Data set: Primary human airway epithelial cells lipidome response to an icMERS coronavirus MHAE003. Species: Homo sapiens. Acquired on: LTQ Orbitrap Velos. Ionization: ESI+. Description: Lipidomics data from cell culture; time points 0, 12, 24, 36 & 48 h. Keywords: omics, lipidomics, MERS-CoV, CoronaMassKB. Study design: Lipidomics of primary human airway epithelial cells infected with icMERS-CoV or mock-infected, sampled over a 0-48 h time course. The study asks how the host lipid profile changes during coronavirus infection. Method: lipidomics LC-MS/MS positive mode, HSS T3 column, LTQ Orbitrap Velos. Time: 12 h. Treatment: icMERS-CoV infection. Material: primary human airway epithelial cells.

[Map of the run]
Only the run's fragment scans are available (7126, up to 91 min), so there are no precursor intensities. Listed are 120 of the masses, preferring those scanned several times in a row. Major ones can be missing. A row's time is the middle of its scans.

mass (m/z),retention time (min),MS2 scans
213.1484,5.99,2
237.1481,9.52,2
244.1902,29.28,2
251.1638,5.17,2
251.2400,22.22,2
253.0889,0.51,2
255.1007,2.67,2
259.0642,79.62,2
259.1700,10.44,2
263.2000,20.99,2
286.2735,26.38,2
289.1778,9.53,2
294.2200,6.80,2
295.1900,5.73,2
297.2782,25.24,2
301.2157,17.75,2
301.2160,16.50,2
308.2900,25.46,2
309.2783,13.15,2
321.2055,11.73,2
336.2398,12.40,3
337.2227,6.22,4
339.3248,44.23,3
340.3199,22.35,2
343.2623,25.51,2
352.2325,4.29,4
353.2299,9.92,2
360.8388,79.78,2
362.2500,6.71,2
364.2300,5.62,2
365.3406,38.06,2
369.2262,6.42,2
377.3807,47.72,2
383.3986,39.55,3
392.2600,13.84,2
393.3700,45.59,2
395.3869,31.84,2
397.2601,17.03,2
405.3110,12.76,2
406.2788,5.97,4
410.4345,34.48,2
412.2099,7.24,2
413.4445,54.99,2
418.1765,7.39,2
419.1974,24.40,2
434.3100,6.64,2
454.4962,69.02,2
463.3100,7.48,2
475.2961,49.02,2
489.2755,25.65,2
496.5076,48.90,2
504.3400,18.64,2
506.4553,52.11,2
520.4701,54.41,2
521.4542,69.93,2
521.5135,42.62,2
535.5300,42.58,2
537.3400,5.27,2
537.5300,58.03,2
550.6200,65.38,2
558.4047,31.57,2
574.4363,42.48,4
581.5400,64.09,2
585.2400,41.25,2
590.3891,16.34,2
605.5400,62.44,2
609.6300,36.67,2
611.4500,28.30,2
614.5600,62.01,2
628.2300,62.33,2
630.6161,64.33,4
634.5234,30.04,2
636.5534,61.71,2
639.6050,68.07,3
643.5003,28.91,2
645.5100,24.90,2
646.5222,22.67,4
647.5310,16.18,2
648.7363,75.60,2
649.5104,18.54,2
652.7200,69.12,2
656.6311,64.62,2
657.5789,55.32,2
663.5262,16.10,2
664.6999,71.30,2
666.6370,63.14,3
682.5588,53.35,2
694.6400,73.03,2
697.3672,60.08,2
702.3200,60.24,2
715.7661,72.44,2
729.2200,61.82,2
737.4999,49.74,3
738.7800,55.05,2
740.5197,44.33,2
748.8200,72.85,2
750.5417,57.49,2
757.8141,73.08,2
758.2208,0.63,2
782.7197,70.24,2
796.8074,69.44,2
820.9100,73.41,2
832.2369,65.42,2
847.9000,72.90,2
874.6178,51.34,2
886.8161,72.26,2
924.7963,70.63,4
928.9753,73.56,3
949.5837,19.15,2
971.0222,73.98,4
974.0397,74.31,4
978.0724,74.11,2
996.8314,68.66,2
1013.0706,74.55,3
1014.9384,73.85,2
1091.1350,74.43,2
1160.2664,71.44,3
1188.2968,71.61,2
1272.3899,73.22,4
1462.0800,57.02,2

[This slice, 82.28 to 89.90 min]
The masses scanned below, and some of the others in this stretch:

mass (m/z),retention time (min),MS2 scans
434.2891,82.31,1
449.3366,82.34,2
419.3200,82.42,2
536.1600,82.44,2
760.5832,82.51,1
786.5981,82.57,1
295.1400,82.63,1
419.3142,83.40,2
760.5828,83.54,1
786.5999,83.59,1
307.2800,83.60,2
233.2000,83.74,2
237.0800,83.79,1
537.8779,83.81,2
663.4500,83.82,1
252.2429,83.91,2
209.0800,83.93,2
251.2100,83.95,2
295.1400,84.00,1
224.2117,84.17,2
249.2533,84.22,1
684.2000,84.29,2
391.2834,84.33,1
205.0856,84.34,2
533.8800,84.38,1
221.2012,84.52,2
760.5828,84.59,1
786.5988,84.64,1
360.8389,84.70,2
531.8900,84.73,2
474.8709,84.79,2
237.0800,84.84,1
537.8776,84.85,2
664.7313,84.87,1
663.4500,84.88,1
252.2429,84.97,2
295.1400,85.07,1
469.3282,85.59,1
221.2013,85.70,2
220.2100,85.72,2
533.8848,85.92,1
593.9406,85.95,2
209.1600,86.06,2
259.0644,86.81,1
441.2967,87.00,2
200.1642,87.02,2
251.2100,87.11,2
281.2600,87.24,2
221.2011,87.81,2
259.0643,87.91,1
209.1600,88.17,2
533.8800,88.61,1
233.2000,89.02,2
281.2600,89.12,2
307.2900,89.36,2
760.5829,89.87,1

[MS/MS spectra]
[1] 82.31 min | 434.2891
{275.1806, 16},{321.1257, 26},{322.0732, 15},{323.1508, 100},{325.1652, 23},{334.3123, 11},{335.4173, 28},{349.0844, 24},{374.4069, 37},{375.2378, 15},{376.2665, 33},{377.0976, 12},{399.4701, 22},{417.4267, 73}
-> Ion formula probably C25H40NO5+. Much of the strong signal is not assigned to this ion.

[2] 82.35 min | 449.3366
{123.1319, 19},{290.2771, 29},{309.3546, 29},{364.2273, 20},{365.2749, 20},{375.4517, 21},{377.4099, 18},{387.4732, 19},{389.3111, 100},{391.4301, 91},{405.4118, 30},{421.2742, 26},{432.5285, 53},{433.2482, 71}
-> Ion formula probably C26H45N2O4+.

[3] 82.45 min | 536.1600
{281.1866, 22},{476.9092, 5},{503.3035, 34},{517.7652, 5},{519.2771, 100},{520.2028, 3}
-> Likely siloxane background ion. This scan alone may not settle the call. Confidence 0.93.

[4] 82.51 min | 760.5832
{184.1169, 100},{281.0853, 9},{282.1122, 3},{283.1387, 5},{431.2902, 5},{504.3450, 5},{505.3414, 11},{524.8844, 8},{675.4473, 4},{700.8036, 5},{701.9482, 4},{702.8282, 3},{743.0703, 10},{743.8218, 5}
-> Ion formula probably C42H83NO8P+. This scan alone may not settle the call. Much of the strong signal is not assigned to this ion.

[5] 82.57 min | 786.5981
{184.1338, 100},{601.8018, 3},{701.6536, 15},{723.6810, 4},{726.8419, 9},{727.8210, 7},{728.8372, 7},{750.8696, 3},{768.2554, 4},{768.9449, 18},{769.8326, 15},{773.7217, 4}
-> Ion formula probably C44H85NO8P+. Confidence 0.65. Likely class: Glycerophospholipids.

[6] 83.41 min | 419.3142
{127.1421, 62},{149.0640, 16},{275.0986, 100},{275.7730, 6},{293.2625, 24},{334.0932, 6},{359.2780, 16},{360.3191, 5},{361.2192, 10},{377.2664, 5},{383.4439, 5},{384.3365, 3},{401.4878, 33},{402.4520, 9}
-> Ion formula probably C26H43O4+. Much of the strong signal is not assigned to this ion.

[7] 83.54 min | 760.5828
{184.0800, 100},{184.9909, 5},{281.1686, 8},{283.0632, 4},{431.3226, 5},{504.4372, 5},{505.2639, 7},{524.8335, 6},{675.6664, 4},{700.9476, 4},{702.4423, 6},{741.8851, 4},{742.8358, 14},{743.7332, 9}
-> The ion is C42H83NO8P+.

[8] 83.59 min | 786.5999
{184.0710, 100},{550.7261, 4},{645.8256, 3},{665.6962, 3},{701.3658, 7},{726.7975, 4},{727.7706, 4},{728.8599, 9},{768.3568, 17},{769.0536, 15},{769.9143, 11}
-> Ion formula probably C44H85NO8P+.

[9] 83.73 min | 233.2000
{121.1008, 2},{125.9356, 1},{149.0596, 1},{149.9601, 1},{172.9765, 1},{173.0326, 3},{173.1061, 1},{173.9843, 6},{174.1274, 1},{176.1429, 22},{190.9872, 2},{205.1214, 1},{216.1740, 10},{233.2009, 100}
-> Mass differences fit NH3 to 216.1740. Low-mass fragments fit 174.1274 C12H16N+, 121.1008 C9H13+. Tentative formulas, best first: C15H25N2+, score 0.86. The first would be C15H24N2 as [M+H]+. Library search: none.

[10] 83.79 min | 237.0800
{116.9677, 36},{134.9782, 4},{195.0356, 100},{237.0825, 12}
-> Likely inorganic or metal-containing ion. Confidence 0.93.

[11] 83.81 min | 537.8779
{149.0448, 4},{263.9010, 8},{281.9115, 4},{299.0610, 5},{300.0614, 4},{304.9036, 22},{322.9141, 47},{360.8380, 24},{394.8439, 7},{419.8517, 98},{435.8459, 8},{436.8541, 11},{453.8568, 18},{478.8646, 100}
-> Likely inorganic or metal-containing ion. Confidence 0.80.

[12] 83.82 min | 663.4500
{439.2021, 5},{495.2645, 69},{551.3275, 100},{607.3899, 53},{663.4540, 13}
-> Mass differences fit C4H8 to 607.3899. [M+H]+ of C42H63O4P, probably Tris(2,4-di-tert-butylphenyl)phosphate, CC(C)(C)c1ccc(OP(=O)(Oc2ccc(C(C)(C)C)cc2C(C)(C)C)Oc2ccc(C(C)(C)C)cc2C(C)(C)C)c(C(C)(C)C)c1. Confidence 0.80. Likely class: Organic phosphoric acids and derivatives.
Structure candidates for C42H63O4P [M+H]+, most likely first: Tris(2,4-di-tert-butylphenyl)phosphate, CC(C)(C)c1ccc(OP(=O)(Oc2ccc(C(C)(C)C)cc2C(C)(C)C)Oc2ccc(C(C)(C)C)cc2C(C)(C)C)c(C(C)(C)C)c1 0.80; tris(3,5-ditert-butylphenyl) phosphate, CC(C)(C)c1cc(OP(=O)(Oc2cc(C(C)(C)C)cc(C(C)(C)C)c2)Oc2cc(C(C)(C)C)cc(C(C)(C)C)c2)cc(C(C)(C)C)c1 0.04; something else 0.16

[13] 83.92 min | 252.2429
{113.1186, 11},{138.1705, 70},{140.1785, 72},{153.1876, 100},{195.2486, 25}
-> The ion is C15H30N3+. This scan alone may not settle the call. Much of the strong signal is not assigned to this ion.

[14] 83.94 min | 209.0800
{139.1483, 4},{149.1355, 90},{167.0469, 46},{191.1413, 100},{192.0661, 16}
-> The ion is C11H13O4+. This scan alone may not settle the call. Much of the strong signal is not assigned to this ion.

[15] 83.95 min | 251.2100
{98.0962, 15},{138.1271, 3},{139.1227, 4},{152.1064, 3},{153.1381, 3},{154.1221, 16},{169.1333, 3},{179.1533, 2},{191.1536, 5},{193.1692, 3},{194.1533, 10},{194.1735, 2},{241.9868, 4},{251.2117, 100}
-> Ion C15H27N2O+; neutral C15H26N2O, RDBE 4; structure open.

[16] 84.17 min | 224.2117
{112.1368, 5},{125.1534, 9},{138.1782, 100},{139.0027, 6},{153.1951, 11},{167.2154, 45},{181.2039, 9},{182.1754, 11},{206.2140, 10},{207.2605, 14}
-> The ion is C13H26N3+. This scan alone may not settle the call. Much of the strong signal is not assigned to this ion.

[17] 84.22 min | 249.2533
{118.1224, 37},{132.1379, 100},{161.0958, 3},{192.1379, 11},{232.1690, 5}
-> Low-mass fragments fit 132.1379 C7H18NO+, 118.1224 C6H16NO+. No confident formula. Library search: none.

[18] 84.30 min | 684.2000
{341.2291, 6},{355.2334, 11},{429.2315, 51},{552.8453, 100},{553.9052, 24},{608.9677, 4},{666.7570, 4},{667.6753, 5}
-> Likely siloxane background ion. This scan alone may not settle the call. Confidence 0.93.

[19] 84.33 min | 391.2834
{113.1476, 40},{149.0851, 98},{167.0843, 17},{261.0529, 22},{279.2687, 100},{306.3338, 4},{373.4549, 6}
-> Ion formula probably C24H39O4+. This scan alone may not settle the call. Much of the strong signal is not assigned to this ion.

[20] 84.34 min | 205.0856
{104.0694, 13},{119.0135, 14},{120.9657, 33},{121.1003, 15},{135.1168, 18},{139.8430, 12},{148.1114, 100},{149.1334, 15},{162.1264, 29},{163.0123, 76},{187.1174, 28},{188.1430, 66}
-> No confident formula. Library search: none.

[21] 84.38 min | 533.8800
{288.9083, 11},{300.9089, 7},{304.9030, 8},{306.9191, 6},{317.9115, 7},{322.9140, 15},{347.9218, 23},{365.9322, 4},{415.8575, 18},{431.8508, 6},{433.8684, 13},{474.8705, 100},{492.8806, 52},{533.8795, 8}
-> Likely inorganic or metal-containing ion. Confidence 0.80.

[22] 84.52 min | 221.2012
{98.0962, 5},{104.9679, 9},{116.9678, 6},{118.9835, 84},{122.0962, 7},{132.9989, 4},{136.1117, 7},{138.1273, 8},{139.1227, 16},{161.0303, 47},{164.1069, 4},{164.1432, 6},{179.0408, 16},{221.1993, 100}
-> Low-mass fragments fit 164.1432 C11H18N+, 139.1227 C8H15N2+, 138.1273 C9H16N+, 136.1117 C9H14N+, 122.0962 C8H12N+. No confident formula. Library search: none.

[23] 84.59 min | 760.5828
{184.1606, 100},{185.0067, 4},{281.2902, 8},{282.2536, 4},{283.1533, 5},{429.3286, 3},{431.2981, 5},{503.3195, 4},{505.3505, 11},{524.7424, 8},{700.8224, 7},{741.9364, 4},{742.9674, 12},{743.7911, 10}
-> Ion formula probably C42H83NO8P+. This scan alone may not settle the call. Much of the strong signal is not assigned to this ion.

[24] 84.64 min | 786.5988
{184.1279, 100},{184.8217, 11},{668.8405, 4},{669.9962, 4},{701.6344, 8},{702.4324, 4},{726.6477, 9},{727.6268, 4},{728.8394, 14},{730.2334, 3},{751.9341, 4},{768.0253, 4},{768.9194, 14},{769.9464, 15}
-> Ion formula probably C44H85NO8P+. Much of the strong signal is not assigned to this ion.

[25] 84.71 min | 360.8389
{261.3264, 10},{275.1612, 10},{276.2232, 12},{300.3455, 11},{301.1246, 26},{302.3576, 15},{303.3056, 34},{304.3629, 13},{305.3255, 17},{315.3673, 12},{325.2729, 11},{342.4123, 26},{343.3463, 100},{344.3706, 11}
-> Likely inorganic or metal-containing ion. This scan alone may not settle the call. Confidence 0.78.

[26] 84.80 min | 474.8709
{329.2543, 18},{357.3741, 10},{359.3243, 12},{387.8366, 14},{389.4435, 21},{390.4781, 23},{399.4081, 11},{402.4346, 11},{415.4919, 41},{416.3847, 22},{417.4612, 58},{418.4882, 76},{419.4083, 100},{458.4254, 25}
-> Likely inorganic or metal-containing ion. This scan alone may not settle the call. Confidence 0.60.

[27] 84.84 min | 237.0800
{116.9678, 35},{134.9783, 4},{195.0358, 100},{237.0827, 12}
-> Likely inorganic or metal-containing ion. Confidence 0.93.

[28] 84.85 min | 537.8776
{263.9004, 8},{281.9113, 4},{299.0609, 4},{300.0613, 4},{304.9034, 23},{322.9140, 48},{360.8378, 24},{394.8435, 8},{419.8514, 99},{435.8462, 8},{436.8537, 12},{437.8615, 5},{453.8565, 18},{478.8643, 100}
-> Likely inorganic or metal-containing ion. Confidence 0.80.

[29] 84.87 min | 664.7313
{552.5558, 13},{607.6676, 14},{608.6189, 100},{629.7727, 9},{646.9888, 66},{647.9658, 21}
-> Likely inorganic or metal-containing ion. Confidence 0.80.

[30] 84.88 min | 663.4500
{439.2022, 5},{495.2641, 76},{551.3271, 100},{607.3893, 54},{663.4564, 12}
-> Mass differences fit C4H8 to 607.3893. [M+H]+ of C42H63O4P, probably Tris(2,4-di-tert-butylphenyl)phosphate, CC(C)(C)c1ccc(OP(=O)(Oc2ccc(C(C)(C)C)cc2C(C)(C)C)Oc2ccc(C(C)(C)C)cc2C(C)(C)C)c(C(C)(C)C)c1. Confidence 0.80. Likely class: Organic phosphoric acids and derivatives.
Structure candidates for C42H63O4P [M+H]+, most likely first: Tris(2,4-di-tert-butylphenyl)phosphate, CC(C)(C)c1ccc(OP(=O)(Oc2ccc(C(C)(C)C)cc2C(C)(C)C)Oc2ccc(C(C)(C)C)cc2C(C)(C)C)c(C(C)(C)C)c1 0.80; tris(3,5-ditert-butylphenyl) phosphate, CC(C)(C)c1cc(OP(=O)(Oc2cc(C(C)(C)C)cc(C(C)(C)C)c2)Oc2cc(C(C)(C)C)cc(C(C)(C)C)c2)cc(C(C)(C)C)c1 0.04; something else 0.16

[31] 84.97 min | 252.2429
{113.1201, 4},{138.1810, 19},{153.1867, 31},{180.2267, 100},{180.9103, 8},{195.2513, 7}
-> The ion is C15H30N3+. This scan alone may not settle the call. Much of the strong signal is not assigned to this ion.

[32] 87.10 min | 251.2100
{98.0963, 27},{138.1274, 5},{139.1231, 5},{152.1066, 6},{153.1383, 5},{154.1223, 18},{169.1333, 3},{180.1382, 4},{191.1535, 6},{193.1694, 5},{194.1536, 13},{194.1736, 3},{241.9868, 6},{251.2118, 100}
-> Level 4: C15H26N2O | [M+H]+.

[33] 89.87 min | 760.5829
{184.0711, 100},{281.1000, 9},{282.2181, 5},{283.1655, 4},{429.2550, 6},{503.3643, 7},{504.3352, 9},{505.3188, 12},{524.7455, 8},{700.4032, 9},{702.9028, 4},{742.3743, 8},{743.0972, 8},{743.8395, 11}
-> Fragments are those of a phosphatidylcholine. Mass fits PC 34:1, C42H82NO8P, as [M+H]+. Only the total of carbons and double bonds is known.

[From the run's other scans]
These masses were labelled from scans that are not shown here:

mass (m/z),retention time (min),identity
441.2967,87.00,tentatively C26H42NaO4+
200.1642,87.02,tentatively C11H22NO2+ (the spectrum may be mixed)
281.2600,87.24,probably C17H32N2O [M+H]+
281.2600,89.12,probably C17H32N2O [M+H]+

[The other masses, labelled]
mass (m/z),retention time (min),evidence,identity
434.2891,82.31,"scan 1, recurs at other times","tentatively C25H40NO5+ (the spectrum may be mixed) (perhaps background, or a peak's tail)"
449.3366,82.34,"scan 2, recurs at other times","tentatively C26H45N2O4+ (perhaps background, or a peak's tail)"
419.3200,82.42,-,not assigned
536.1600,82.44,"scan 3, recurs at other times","probably a siloxane background ion (perhaps background, or a peak's tail)"
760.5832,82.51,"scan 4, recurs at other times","tentatively C42H83NO8P+ (the spectrum may be mixed) (perhaps background, or a peak's tail)"
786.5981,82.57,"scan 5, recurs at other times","tentatively C44H85NO8P+ (perhaps background, or a peak's tail)"
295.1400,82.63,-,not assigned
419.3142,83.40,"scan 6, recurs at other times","tentatively C26H43O4+ (the spectrum may be mixed) (perhaps background, or a peak's tail)"
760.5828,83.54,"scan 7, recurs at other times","probably C42H83NO8P+ (perhaps background, or a peak's tail)"
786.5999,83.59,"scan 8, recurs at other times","tentatively C44H85NO8P+ (perhaps background, or a peak's tail)"
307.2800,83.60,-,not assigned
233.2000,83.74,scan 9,not assigned
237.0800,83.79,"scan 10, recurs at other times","probably an inorganic or metal-containing ion (perhaps background, or a peak's tail)"
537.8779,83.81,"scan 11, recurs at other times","probably an inorganic or metal-containing ion (perhaps background, or a peak's tail)"
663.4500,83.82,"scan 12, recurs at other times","likely Tris(2,4-di-tert-butylphenyl)phosphate, C42H63O4P [M+H]+, usually a lab contaminant (perhaps background, or a peak's tail)"
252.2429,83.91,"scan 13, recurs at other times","probably C15H30N3+ (the spectrum may be mixed) (perhaps background, or a peak's tail)"
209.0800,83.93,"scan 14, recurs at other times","probably C11H13O4+ (the spectrum may be mixed) (perhaps background, or a peak's tail)"
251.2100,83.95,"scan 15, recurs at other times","C15H27N2O+ (perhaps background, or a peak's tail)"
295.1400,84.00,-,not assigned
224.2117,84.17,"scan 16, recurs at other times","probably C13H26N3+ (the spectrum may be mixed) (perhaps background, or a peak's tail)"
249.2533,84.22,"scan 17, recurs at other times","not assigned (perhaps background, or a peak's tail)"
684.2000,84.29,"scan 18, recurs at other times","probably a siloxane background ion (perhaps background, or a peak's tail)"
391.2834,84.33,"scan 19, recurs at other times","tentatively C24H39O4+ (the spectrum may be mixed) (perhaps background, or a peak's tail)"
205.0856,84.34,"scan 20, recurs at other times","not assigned (perhaps background, or a peak's tail)"
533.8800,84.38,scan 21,probably an inorganic or metal-containing ion
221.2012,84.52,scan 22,not assigned
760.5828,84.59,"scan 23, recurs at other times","tentatively C42H83NO8P+ (the spectrum may be mixed) (perhaps background, or a peak's tail)"
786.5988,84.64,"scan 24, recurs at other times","tentatively C44H85NO8P+ (the spectrum may be mixed) (perhaps background, or a peak's tail)"
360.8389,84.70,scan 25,probably an inorganic or metal-containing ion
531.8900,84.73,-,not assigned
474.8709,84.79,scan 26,probably an inorganic or metal-containing ion
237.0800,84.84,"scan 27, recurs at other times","probably an inorganic or metal-containing ion (perhaps background, or a peak's tail)"
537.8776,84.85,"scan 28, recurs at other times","probably an inorganic or metal-containing ion (perhaps background, or a peak's tail)"
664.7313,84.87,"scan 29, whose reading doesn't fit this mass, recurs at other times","not assigned (perhaps background, or a peak's tail)"
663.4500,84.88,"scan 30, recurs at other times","likely Tris(2,4-di-tert-butylphenyl)phosphate, C42H63O4P [M+H]+, usually a lab contaminant (perhaps background, or a peak's tail)"
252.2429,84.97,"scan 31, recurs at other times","probably C15H30N3+ (the spectrum may be mixed) (perhaps background, or a peak's tail)"
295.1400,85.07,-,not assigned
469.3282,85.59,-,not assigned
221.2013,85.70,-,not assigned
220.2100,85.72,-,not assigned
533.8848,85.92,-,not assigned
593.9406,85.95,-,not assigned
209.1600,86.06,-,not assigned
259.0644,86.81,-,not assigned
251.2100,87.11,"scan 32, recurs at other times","probably C15H26N2O [M+H]+ (perhaps background, or a peak's tail)"
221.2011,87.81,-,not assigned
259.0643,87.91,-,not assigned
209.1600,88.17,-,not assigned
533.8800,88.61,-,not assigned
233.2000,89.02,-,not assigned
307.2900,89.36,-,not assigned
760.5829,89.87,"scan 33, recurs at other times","PC 34:1, C42H82NO8P [M+H]+ (perhaps background, or a peak's tail)"